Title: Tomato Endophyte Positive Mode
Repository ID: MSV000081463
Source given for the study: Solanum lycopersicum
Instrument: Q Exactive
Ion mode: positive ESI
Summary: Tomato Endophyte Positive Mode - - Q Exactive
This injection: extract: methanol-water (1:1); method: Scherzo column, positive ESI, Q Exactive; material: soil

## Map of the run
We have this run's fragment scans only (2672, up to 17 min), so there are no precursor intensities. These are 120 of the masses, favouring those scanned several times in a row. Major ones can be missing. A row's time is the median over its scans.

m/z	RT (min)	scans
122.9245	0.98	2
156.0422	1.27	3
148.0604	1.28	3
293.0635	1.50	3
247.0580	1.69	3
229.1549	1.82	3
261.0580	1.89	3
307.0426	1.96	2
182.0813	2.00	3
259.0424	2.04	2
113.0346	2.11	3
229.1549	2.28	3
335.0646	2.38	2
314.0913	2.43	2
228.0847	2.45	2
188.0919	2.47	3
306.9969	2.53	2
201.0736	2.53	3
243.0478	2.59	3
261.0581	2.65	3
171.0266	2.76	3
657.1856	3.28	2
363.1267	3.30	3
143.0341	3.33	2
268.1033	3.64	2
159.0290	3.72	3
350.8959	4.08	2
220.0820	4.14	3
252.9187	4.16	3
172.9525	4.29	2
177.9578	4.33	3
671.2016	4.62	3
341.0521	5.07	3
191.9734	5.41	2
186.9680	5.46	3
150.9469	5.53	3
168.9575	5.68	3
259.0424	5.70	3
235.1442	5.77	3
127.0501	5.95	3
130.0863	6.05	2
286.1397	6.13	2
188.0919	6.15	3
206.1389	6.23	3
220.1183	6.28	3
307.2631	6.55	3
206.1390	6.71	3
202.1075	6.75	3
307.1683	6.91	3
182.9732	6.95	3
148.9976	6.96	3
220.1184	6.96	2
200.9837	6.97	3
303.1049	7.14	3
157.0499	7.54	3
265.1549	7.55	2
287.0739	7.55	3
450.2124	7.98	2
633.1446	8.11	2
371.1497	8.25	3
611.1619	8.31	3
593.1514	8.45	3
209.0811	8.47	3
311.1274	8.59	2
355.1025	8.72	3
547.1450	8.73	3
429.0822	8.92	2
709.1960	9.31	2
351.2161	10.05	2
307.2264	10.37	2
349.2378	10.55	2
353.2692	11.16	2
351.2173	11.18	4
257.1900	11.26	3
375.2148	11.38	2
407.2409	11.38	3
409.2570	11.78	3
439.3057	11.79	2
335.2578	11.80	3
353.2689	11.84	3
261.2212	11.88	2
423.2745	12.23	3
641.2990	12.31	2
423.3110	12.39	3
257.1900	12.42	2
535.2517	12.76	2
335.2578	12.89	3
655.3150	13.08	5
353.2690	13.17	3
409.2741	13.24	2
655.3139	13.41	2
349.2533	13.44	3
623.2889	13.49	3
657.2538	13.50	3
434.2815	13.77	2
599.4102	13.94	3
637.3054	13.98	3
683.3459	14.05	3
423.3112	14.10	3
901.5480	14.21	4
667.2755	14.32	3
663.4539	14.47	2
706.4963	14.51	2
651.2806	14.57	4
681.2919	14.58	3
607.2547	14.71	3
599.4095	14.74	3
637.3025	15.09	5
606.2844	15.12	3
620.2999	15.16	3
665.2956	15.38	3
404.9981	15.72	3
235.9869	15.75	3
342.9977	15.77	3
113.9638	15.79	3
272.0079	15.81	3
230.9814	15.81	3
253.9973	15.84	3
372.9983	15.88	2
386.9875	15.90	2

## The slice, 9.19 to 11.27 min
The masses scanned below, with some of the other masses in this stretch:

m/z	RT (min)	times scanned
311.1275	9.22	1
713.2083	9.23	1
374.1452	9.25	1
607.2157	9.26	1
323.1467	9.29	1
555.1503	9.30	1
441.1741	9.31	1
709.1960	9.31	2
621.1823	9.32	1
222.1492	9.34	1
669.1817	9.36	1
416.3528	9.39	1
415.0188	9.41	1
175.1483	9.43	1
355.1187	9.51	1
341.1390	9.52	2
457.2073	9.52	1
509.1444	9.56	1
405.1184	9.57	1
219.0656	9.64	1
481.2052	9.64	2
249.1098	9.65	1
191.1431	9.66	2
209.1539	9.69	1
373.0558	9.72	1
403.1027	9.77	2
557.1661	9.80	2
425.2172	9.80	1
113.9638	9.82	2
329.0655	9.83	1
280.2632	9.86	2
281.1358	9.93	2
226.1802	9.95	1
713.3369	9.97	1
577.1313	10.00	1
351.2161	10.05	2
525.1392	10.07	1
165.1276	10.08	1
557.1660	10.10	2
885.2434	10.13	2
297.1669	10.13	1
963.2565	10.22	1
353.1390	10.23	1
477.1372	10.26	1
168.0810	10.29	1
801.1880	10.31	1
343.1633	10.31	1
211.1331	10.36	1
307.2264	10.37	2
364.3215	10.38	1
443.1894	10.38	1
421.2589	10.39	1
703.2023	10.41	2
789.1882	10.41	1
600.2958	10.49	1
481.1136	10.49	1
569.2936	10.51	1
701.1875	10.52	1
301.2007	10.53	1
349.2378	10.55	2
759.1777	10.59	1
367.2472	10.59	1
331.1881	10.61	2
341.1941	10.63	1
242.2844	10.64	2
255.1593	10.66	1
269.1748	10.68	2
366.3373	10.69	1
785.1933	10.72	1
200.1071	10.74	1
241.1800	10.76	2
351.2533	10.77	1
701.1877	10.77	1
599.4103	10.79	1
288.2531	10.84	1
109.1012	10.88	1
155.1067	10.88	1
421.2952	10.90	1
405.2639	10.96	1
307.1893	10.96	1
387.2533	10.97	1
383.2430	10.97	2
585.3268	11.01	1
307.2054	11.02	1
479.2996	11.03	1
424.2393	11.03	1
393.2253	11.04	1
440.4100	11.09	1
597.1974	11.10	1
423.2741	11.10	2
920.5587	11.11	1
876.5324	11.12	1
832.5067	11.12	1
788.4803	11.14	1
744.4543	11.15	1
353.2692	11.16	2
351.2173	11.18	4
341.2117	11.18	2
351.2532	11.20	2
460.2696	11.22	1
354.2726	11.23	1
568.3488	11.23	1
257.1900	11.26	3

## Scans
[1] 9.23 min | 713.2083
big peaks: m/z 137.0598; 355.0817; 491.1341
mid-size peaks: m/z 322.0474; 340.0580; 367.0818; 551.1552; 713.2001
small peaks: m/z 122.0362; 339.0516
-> Mass differences fit C6H10O5 to 551.1552. Formula candidates: C35H37O16+, score 0.84. If right, neutral C35H36O16, [M+H]+. Under C35H37O16+: assigned product ions: 551.1552 C29H27O11+, 491.1341 C27H23O9+, 367.0818 C20H15O7+, 355.0817 C19H15O7+, 339.0516 C18H11O7+, 137.0598 C8H9O2+. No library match.

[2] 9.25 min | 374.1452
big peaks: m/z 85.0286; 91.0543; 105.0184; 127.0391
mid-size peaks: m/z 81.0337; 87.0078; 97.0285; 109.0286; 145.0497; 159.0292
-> Tentatively O=C(O)CC(=O)OCC1OC(OCc2ccccc2)C(O)C(O)C1O or a related isomer (C16H20O9, [M+NH4]+). Confidence 0.56. Class: Organooxygen compounds.
Annotated peaks: 81.0337 = C5H5O+; 85.0286 = C4H5O2+; 87.0078 = C3H3O3+; 91.0543 = C7H7+; 97.0285 = C5H5O2+; 105.0184 = C3H5O4+; 109.0286 = C6H5O2+; 127.0391 = C6H7O3+; 145.0497 = C6H9O4+; 159.0292 = C6H7O5+

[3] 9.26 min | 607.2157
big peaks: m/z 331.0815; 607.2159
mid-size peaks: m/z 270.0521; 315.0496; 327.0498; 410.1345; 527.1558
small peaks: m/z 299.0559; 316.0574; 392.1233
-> Tentative composition C31H36NaO11+. Confidence 0.59.
Annotated peaks: 299.0559 = C16H11O6+; 315.0496 = C16H11O7+; 327.0498 = C17H11O7+; 331.0815 = C17H15O7+; 410.1345 = C21H23NaO7+•; 527.1558 = C27H27O11+ (loss of C4H9Na); 607.2159 = precursor

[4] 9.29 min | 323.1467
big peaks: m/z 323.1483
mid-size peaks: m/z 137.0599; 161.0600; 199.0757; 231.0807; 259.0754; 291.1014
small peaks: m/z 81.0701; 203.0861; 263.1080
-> Likely formula C15H24O6 ([M+Na]+, ion C15H24NaO6+). This scan alone may not settle the call. Confidence 0.72.
Annotated peaks: 81.0701 = C6H9+; 137.0599 = C8H9O2+; 161.0600 = C10H9O2+; 199.0757 = C13H11O2+; 323.1483 = precursor

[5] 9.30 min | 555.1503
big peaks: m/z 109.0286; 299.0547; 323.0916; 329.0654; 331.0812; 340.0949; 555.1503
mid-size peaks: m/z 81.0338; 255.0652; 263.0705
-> Formula candidates: C28H27O12+, score 0.81. If right, neutral C28H26O12, [M+H]+. Under C28H27O12+: assigned product ions: 331.0812 C17H15O7+, 329.0654 C17H13O7+, 323.0916 C19H15O5+, 299.0547 C16H11O6+, 263.0705 C17H11O3+, 255.0652 C15H11O4+, 109.0286 C6H5O2+, 81.0338 C5H5O+. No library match.

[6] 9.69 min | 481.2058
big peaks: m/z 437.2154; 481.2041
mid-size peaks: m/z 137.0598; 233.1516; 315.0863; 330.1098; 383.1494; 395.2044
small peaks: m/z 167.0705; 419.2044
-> Likely formula C22H34O10 ([M+Na]+, ion C22H34NaO10+). Confidence 0.97.
Annotated peaks: 137.0598 = C8H9O2+; 167.0705 = C9H11O3+; 233.1516 = C13H22NaO2+; 395.2044 = C19H32NaO7+ (loss of C3H2O3); 419.2044 = C21H32NaO7+ (loss of CH2O3); 437.2154 = C21H34NaO8+ (loss of CO2); 481.2041 = precursor

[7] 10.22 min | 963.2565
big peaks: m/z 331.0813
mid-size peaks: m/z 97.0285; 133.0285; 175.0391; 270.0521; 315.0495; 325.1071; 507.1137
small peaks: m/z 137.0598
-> Tentative composition C47H47O22+. Confidence 0.62.
Annotated peaks: 97.0285 = C5H5O2+; 133.0285 = C8H5O2+; 137.0598 = C8H9O2+; 175.0391 = C10H7O3+; 315.0495 = C16H11O7+; 325.1071 = C19H17O5+; 331.0813 = C17H15O7+; 507.1137 = C23H23O13+

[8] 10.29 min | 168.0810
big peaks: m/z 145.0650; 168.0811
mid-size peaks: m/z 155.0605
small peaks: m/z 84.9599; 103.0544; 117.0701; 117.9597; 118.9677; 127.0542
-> Tentative composition C12H10N+. This ion alone may not settle the call.

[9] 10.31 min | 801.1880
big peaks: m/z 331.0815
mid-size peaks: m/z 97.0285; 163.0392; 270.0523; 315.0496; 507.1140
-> Likely formula C37H36O20 ([M+H]+, ion C37H37O20+). Confidence 0.84. Class: Flavonoids.
Structure candidates for C37H36O20 [M+H]+, most likely first: COc1cc(-c2cc(=O)c3c(O)cc(OC4OC(C(=O)O)C(O)C(O)C4OC4OCC(O)(COC(=O)C=Cc5ccc(O)c(O)c5)C4O)cc3o2)cc(OC)c1O (in silico) 11%; not listed 89%
Annotated peaks: 97.0285 = C5H5O2+; 163.0392 = C9H7O3+; 315.0496 = C16H11O7+; 331.0815 = C17H15O7+; 507.1140 = C23H23O13+

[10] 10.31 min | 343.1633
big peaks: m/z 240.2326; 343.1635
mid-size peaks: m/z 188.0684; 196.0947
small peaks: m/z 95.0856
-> Likely formula C17H24N2O4 ([M+Na]+, ion C17H24N2NaO4+). Some main peaks are unassigned, so the spectrum may be mixed.

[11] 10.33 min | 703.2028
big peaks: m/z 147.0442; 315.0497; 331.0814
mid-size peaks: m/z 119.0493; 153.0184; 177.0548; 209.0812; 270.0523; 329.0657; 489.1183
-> Tentative composition C37H35O14+. Confidence 0.51.
Annotated peaks: 119.0493 = C8H7O+; 147.0442 = C9H7O2+; 153.0184 = C7H5O4+; 177.0548 = C10H9O3+; 209.0812 = C11H13O4+; 270.0523 = C15H10O5+•; 315.0497 = C16H11O7+; 329.0657 = C17H13O7+; 331.0814 = C17H15O7+; 489.1183 = C27H21O9+

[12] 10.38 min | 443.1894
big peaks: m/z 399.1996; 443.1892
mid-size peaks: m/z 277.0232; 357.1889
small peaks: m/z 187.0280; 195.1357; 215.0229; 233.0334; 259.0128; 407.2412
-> Likely formula C19H32O10 ([M+Na]+, ion C19H32NaO10+). This scan alone may not settle the call. Confidence 0.87.
Annotated peaks: 195.1357 = C10H20NaO2+; 357.1889 = C16H30NaO7+ (loss of C3H2O3); 399.1996 = C18H32NaO8+ (loss of CO2); 443.1892 = precursor

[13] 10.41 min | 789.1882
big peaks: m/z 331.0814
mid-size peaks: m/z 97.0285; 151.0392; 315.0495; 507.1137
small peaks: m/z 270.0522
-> Likely formula C36H36O20 ([M+H]+, ion C36H37O20+). Confidence 0.76.
Annotated peaks: 97.0285 = C5H5O2+; 151.0392 = C8H7O3+; 315.0495 = C16H11O7+; 331.0814 = C17H15O7+; 507.1137 = C23H23O13+

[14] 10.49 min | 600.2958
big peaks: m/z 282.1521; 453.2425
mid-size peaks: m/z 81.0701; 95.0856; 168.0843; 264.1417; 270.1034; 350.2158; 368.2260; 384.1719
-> Low-mass fragments fit 95.0856 C7H11+, 81.0701 C6H9+. Formula candidates: C28H46N3O9S+, score 0.22. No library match.

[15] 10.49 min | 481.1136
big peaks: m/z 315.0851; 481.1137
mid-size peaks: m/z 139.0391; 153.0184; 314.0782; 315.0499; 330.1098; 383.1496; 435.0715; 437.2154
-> Likely formula C25H20O10 ([M+H]+, ion C25H21O10+). Confidence 0.82.
Annotated peaks: 139.0391 = C7H7O3+; 153.0184 = C7H5O4+; 314.0782 = C17H14O6+•; 315.0499 = C16H11O7+; 435.0715 = C23H15O9+ (loss of C2H6O); 481.1137 = precursor

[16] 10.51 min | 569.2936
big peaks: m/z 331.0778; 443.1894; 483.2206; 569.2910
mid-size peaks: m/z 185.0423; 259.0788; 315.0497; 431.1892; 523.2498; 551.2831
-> Tentative composition C27H46NaO11+.
Annotated peaks: 185.0423 = C6H10NaO5+; 259.0788 = C9H16NaO7+; 431.1892 = C18H32NaO10+; 443.1894 = C19H32NaO10+; 483.2206 = C22H36NaO10+ (loss of C5H10O); 523.2498 = C25H40NaO10+ (loss of C2H6O); 551.2831 = C27H44NaO10+ (loss of H2O); 569.2910 = precursor

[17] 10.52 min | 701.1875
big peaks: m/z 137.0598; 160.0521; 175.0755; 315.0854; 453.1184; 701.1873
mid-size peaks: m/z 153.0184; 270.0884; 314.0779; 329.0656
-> Likely formula C37H32O14 ([M+H]+, ion C37H33O14+). Confidence 0.81.
Annotated peaks: 137.0598 = C8H9O2+; 153.0184 = C7H5O4+; 160.0521 = C10H8O2+•; 175.0755 = C11H11O2+; 270.0884 = C16H14O4+•; 314.0779 = C17H14O6+•; 315.0854 = C17H15O6+; 329.0656 = C17H13O7+; 453.1184 = C24H21O9+; 701.1873 = precursor

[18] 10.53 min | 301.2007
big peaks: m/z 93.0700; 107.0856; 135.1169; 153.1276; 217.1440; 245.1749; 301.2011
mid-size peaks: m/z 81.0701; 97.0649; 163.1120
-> Likely formula C16H28O5 ([M+H]+, ion C16H29O5+). Confidence 0.78.
Annotated peaks: 81.0701 = C6H9+; 93.0700 = C7H9+; 97.0649 = C6H9O+; 107.0856 = C8H11+; 135.1169 = C10H15+; 153.1276 = C10H17O+; 163.1120 = C11H15O+; 217.1440 = C11H21O4+ (loss of C5H8O); 245.1749 = C13H25O4+ (loss of C3H4O); 301.2011 = precursor

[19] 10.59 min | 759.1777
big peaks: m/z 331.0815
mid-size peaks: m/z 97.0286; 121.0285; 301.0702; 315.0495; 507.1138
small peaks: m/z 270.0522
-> Formula candidates: C35H35O19+, score 0.87. If right, neutral C35H34O19, [M+H]+. Under C35H35O19+: peaks explained: 507.1138 C23H23O13+, 331.0815 C17H15O7+, 315.0495 C16H11O7+, 301.0702 C16H13O6+, 121.0285 C7H5O2+, 97.0286 C5H5O2+. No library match.

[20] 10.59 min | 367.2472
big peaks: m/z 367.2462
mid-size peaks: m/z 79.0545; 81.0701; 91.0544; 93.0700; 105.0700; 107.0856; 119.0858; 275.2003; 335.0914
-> Likely formula C21H34O5 ([M+H]+, ion C21H35O5+). Confidence 0.81.
Annotated peaks: 79.0545 = C6H7+; 81.0701 = C6H9+; 91.0544 = C7H7+; 93.0700 = C7H9+; 105.0700 = C8H9+; 107.0856 = C8H11+; 119.0858 = C9H11+; 275.2003 = C18H27O2+ (loss of C3H8O3); 367.2462 = precursor

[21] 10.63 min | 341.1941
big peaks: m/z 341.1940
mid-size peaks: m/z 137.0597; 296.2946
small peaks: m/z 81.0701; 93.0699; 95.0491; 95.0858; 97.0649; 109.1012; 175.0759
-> Low-mass fragments fit 109.1012 C8H13+, 97.0649 C6H9O+, 95.0858 C7H11+, 95.0491 C6H7O+, 93.0699 C7H9+, 81.0701 C6H9+. Formula: undetermined. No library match.

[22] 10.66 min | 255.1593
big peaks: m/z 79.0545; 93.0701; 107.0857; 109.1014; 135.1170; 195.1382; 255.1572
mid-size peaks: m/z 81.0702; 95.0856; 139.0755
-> Mass differences fit C2H4O2 to 195.1382, C6H10O4 to 109.1014. Formula candidates: C14H23O4+, score 0.86. Under C14H23O4+: peaks explained: 195.1382 C12H19O2+, 139.0755 C8H11O2+, 135.1170 C10H15+, 109.1014 C8H13+, 107.0857 C8H11+, 95.0856 C7H11+, 93.0701 C7H9+, 81.0702 C6H9+, 79.0545 C6H7+. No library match.

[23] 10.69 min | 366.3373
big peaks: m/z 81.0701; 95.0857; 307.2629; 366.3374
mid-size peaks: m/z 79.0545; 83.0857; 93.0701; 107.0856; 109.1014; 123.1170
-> A weak lead: FA 18:2 ester of choline, C23H44NO2, [M]+. Confidence 0.63.
Annotated peaks: 79.0545 = C6H7+; 81.0701 = C6H9+; 83.0857 = C6H11+; 93.0701 = C7H9+; 95.0857 = C7H11+; 107.0856 = C8H11+; 109.1014 = C8H13+; 123.1170 = C9H15+; 307.2629 = C20H35O2+ (loss of C3H9N); 366.3374 = precursor

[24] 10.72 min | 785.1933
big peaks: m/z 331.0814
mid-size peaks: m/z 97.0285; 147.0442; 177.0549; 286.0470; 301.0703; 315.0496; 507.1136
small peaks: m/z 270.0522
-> Likely formula C37H36O19 ([M+H]+, ion C37H37O19+). Confidence 0.90. Class: Flavonoids.
Annotated peaks: 97.0285 = C5H5O2+; 147.0442 = C9H7O2+; 177.0549 = C10H9O3+; 301.0703 = C16H13O6+; 315.0496 = C16H11O7+; 331.0814 = C17H15O7+; 507.1136 = C23H23O13+

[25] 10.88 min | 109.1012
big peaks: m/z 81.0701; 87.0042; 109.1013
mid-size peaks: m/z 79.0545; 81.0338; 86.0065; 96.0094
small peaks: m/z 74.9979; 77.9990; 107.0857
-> The ion is C8H13+.

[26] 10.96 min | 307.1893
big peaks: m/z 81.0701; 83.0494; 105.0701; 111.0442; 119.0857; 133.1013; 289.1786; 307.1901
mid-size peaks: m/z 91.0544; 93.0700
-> A weak lead: FA 18:5;O2, C18H26O4, [M+H]+. Confidence 0.50.
Annotated peaks: 81.0701 = C6H9+; 83.0494 = C5H7O+; 91.0544 = C7H7+; 93.0700 = C7H9+; 105.0701 = C8H9+; 111.0442 = C6H7O2+; 119.0857 = C9H11+; 133.1013 = C10H13+; 307.1901 = precursor

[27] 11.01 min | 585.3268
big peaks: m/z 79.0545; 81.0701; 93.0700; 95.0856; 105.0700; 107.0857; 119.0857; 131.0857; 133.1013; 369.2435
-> Tentative composition C30H49O11+. Confidence 0.86.
Annotated peaks: 79.0545 = C6H7+; 81.0701 = C6H9+; 93.0700 = C7H9+; 95.0856 = C7H11+; 105.0700 = C8H9+; 107.0857 = C8H11+; 119.0857 = C9H11+; 131.0857 = C10H11+; 133.1013 = C10H13+

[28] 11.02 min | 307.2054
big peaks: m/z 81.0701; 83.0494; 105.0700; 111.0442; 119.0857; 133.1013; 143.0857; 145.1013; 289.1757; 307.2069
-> Low-mass fragments fit 145.1013 C11H13+, 143.0857 C11H11+, 133.1013 C10H13+, 119.0857 C9H11+, 105.0700 C8H9+, 83.0494 C5H7O+, 81.0701 C6H9+. Formula: undetermined. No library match.

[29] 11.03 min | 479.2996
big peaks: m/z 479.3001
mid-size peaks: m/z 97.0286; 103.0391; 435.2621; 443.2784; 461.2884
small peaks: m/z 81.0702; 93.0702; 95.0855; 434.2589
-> Tentative composition C27H43O7+. Confidence 0.58.
Annotated peaks: 81.0702 = C6H9+; 93.0702 = C7H9+; 95.0855 = C7H11+; 97.0286 = C5H5O2+; 103.0391 = C4H7O3+; 443.2784 = C27H39O5+ (loss of 2 H2O); 461.2884 = C27H41O6+ (loss of H2O); 479.3001 = precursor

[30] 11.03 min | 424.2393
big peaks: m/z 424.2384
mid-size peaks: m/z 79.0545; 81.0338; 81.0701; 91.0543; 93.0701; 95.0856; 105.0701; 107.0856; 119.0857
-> Low-mass fragments fit 119.0857 C9H11+, 107.0856 C8H11+, 105.0701 C8H9+, 95.0856 C7H11+, 93.0701 C7H9+, 91.0543 C7H7+, 81.0701 C6H9+, 81.0338 C5H5O+, 79.0545 C6H7+. Formula candidates: C28H30N3O+, score 0.16. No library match.

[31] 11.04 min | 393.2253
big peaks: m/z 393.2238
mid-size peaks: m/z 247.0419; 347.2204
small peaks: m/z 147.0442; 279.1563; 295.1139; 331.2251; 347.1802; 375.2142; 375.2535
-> Likely formula C20H34O6 ([M+Na]+, ion C20H34NaO6+). Confidence 0.81.
Annotated peaks: 147.0442 = C9H7O2+; 279.1563 = C14H24NaO4+; 331.2251 = C19H32NaO3+ (loss of CH2O3); 347.2204 = C19H32NaO4+ (loss of CH2O2); 375.2142 = C20H32NaO5+ (loss of H2O); 393.2238 = precursor

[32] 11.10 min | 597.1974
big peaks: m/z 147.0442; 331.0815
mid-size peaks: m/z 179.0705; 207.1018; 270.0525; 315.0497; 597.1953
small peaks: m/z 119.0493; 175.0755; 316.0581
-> Tentative composition C31H33O12+. Confidence 0.81.
Annotated peaks: 119.0493 = C8H7O+; 147.0442 = C9H7O2+; 175.0755 = C11H11O2+; 179.0705 = C10H11O3+; 207.1018 = C12H15O3+; 315.0497 = C16H11O7+; 331.0815 = C17H15O7+; 597.1953 = precursor

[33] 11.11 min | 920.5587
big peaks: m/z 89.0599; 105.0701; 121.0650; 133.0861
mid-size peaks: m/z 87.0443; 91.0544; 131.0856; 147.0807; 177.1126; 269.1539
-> Likely formula C46H78O17 ([M+NH4]+, ion C46H82NO17+). Confidence 0.78.
Annotated peaks: 87.0443 = C4H7O2+; 89.0599 = C4H9O2+; 91.0544 = C7H7+; 105.0701 = C8H9+; 121.0650 = C8H9O+; 131.0856 = C10H11+; 133.0861 = C6H13O3+; 147.0807 = C10H11O+; 177.1126 = C8H17O4+; 269.1539 = C18H21O2+

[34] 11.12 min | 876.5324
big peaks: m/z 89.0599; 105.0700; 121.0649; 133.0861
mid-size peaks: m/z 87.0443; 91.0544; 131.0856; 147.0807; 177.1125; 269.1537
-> Likely formula C44H74O16 ([M+NH4]+, ion C44H78NO16+). Confidence 0.75.
Annotated peaks: 87.0443 = C4H7O2+; 89.0599 = C4H9O2+; 91.0544 = C7H7+; 105.0700 = C8H9+; 121.0649 = C8H9O+; 131.0856 = C10H11+; 133.0861 = C6H13O3+; 147.0807 = C10H11O+; 177.1125 = C8H17O4+; 269.1537 = C18H21O2+

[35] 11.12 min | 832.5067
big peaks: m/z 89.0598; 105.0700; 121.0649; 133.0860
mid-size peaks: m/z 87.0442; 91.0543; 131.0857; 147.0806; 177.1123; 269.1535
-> Likely formula C42H70O15 ([M+NH4]+, ion C42H74NO15+). Confidence 0.83.
Annotated peaks: 87.0442 = C4H7O2+; 89.0598 = C4H9O2+; 91.0543 = C7H7+; 105.0700 = C8H9+; 121.0649 = C8H9O+; 131.0857 = C10H11+; 133.0860 = C6H13O3+; 147.0806 = C10H11O+; 177.1123 = C8H17O4+; 269.1535 = C18H21O2+

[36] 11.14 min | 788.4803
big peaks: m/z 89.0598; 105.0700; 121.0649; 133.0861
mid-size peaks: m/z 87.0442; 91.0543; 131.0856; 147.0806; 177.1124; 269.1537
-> Likely formula C40H66O14 ([M+NH4]+, ion C40H70NO14+). Confidence 0.80.
Annotated peaks: 87.0442 = C4H7O2+; 89.0598 = C4H9O2+; 91.0543 = C7H7+; 105.0700 = C8H9+; 121.0649 = C8H9O+; 131.0856 = C10H11+; 133.0861 = C6H13O3+; 147.0806 = C10H11O+; 177.1124 = C8H17O4+; 269.1537 = C18H21O2+

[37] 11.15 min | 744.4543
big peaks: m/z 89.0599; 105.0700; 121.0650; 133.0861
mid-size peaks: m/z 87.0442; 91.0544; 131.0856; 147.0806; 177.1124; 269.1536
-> Likely formula C38H62O13 ([M+NH4]+, ion C38H66NO13+). Confidence 0.89.
Annotated peaks: 87.0442 = C4H7O2+; 89.0599 = C4H9O2+; 91.0544 = C7H7+; 105.0700 = C8H9+; 121.0650 = C8H9O+; 131.0856 = C10H11+; 133.0861 = C6H13O3+; 147.0806 = C10H11O+; 177.1124 = C8H17O4+; 269.1536 = C18H21O2+

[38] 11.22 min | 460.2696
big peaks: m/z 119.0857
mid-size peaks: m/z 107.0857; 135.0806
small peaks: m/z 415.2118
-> Formula candidates: C26H38NO6+, score 0.88. Under C26H38NO6+: assigned ions: 415.2118 C24H31O6+, 135.0806 C9H11O+, 119.0857 C9H11+, 107.0857 C8H11+. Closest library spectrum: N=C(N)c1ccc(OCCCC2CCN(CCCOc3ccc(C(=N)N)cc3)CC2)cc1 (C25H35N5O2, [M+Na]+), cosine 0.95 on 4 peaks; too weak to name it.

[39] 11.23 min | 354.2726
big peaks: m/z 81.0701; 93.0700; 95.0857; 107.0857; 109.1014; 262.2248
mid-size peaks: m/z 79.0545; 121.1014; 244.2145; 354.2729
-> The ion is C21H37O4+. The selected precursor is its M+1 isotope peak. Confidence 0.93.

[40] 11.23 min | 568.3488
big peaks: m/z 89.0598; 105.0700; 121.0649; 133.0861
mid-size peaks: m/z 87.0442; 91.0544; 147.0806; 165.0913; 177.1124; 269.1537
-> Likely formula C30H46O9 ([M+NH4]+, ion C30H50NO9+). Confidence 0.89.
Structure candidates for C30H46O9 [M+NH4]+, most likely first: CC(c1ccccc1)c1ccc(OCCOCCOCCOCCOCCOCCOCCOCCO)cc1 (in silico) 10%; not listed 90%
Annotated peaks: 87.0442 = C4H7O2+; 89.0598 = C4H9O2+; 91.0544 = C7H7+; 105.0700 = C8H9+; 121.0649 = C8H9O+; 133.0861 = C6H13O3+; 147.0806 = C10H11O+; 165.0913 = C10H13O2+; 177.1124 = C8H17O4+; 269.1537 = C18H21O2+

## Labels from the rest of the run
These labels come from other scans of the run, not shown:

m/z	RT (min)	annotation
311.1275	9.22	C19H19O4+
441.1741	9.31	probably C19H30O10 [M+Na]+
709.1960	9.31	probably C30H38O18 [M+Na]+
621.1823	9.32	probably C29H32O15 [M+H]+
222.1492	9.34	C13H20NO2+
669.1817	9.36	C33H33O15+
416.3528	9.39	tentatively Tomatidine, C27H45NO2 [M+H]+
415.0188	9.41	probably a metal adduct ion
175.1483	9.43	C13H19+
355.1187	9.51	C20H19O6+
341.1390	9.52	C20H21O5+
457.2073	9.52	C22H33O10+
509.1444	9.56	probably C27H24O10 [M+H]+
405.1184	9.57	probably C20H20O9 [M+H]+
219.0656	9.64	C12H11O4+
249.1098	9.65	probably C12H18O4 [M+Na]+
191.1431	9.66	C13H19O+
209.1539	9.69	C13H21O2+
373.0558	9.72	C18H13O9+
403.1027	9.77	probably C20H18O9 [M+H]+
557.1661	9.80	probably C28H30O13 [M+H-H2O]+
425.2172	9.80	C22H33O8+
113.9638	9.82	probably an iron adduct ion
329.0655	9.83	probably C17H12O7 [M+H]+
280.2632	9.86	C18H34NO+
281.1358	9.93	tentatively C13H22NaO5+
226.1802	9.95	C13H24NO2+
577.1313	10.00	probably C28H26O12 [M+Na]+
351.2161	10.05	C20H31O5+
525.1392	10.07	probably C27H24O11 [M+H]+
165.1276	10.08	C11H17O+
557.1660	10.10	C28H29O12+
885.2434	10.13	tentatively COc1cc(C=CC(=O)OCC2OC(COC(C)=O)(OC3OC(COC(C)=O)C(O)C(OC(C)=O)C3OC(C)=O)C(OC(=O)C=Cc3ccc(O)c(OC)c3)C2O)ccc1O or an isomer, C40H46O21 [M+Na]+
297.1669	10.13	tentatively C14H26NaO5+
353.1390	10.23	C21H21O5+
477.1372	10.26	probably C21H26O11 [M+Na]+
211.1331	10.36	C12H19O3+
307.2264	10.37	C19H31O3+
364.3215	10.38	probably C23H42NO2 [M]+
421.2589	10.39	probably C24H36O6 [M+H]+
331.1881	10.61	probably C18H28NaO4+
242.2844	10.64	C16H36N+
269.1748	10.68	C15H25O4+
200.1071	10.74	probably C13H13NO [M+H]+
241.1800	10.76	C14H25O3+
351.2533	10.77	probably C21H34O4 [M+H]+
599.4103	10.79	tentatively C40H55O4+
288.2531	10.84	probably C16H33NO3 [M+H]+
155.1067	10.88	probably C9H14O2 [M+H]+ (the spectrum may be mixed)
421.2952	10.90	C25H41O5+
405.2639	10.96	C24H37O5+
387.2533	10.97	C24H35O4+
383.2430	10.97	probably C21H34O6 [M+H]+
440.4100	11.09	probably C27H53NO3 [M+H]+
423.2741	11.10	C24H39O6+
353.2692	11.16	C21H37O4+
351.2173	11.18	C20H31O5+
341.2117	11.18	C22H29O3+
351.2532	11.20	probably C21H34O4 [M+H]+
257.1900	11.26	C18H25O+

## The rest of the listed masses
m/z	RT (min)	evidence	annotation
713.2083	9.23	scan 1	not assigned
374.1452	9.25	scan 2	tentatively O=C(O)CC(=O)OCC1OC(OCc2ccccc2)C(O)C(O)C1O or an isomer, C16H20O9 [M+NH4]+
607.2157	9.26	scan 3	tentatively C31H36NaO11+
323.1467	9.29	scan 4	probably C15H24O6 [M+Na]+
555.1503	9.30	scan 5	not assigned
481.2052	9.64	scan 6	probably C22H34O10 [M+Na]+
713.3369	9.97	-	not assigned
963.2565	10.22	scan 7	tentatively C47H47O22+
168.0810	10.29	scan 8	tentatively C12H10N+
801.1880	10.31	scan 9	probably C37H36O20 [M+H]+
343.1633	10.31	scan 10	probably C17H24N2O4 [M+Na]+ (the spectrum may be mixed)
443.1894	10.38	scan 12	probably C19H32O10 [M+Na]+
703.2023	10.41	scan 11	tentatively C37H35O14+
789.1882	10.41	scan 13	probably C36H36O20 [M+H]+
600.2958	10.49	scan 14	not assigned
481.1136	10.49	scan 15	probably C25H20O10 [M+H]+
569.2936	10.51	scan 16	tentatively C27H46NaO11+
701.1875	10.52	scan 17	probably C37H32O14 [M+H]+
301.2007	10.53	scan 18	probably C16H28O5 [M+H]+
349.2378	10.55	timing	probably [M+H-H2O]+ of the molecule that gives 367.2472 (C21H34O5)
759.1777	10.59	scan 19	not assigned
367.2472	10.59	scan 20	probably C21H34O5 [M+H]+
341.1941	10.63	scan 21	not assigned
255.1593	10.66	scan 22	not assigned
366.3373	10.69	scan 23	tentatively FA 18:2 ester of choline, C23H44NO2 [M]+
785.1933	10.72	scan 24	probably C37H36O19 [M+H]+
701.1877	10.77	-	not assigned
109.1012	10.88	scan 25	probably C8H13+
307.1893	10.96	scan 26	tentatively FA 18:5;O2, C18H26O4 [M+H]+
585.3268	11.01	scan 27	tentatively C30H49O11+
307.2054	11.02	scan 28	not assigned
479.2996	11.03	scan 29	tentatively C27H43O7+
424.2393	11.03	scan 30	not assigned
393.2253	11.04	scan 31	probably C20H34O6 [M+Na]+
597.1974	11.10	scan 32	tentatively C31H33O12+
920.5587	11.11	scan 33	probably C46H78O17 [M+NH4]+, in a PEG-type series, so probably a contaminant
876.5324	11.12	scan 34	probably C44H74O16 [M+NH4]+, in a PEG-type series, so probably a contaminant
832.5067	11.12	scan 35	probably C42H70O15 [M+NH4]+, in a PEG-type series, so probably a contaminant
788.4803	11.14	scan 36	probably C40H66O14 [M+NH4]+, in a PEG-type series, so probably a contaminant
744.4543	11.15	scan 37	probably C38H62O13 [M+NH4]+, in a PEG-type series, so probably a contaminant
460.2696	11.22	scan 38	not assigned
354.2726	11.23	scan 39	perhaps an isotope peak of C21H37O4+
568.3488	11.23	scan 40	probably C30H46O9 [M+NH4]+, in a PEG-type series, so probably a contaminant

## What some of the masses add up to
- At 10.59 min, 2 masses probably come from one molecule, C21H34O5: 367.2472 [M+H]+ and 349.2378 [M+H-H2O]+.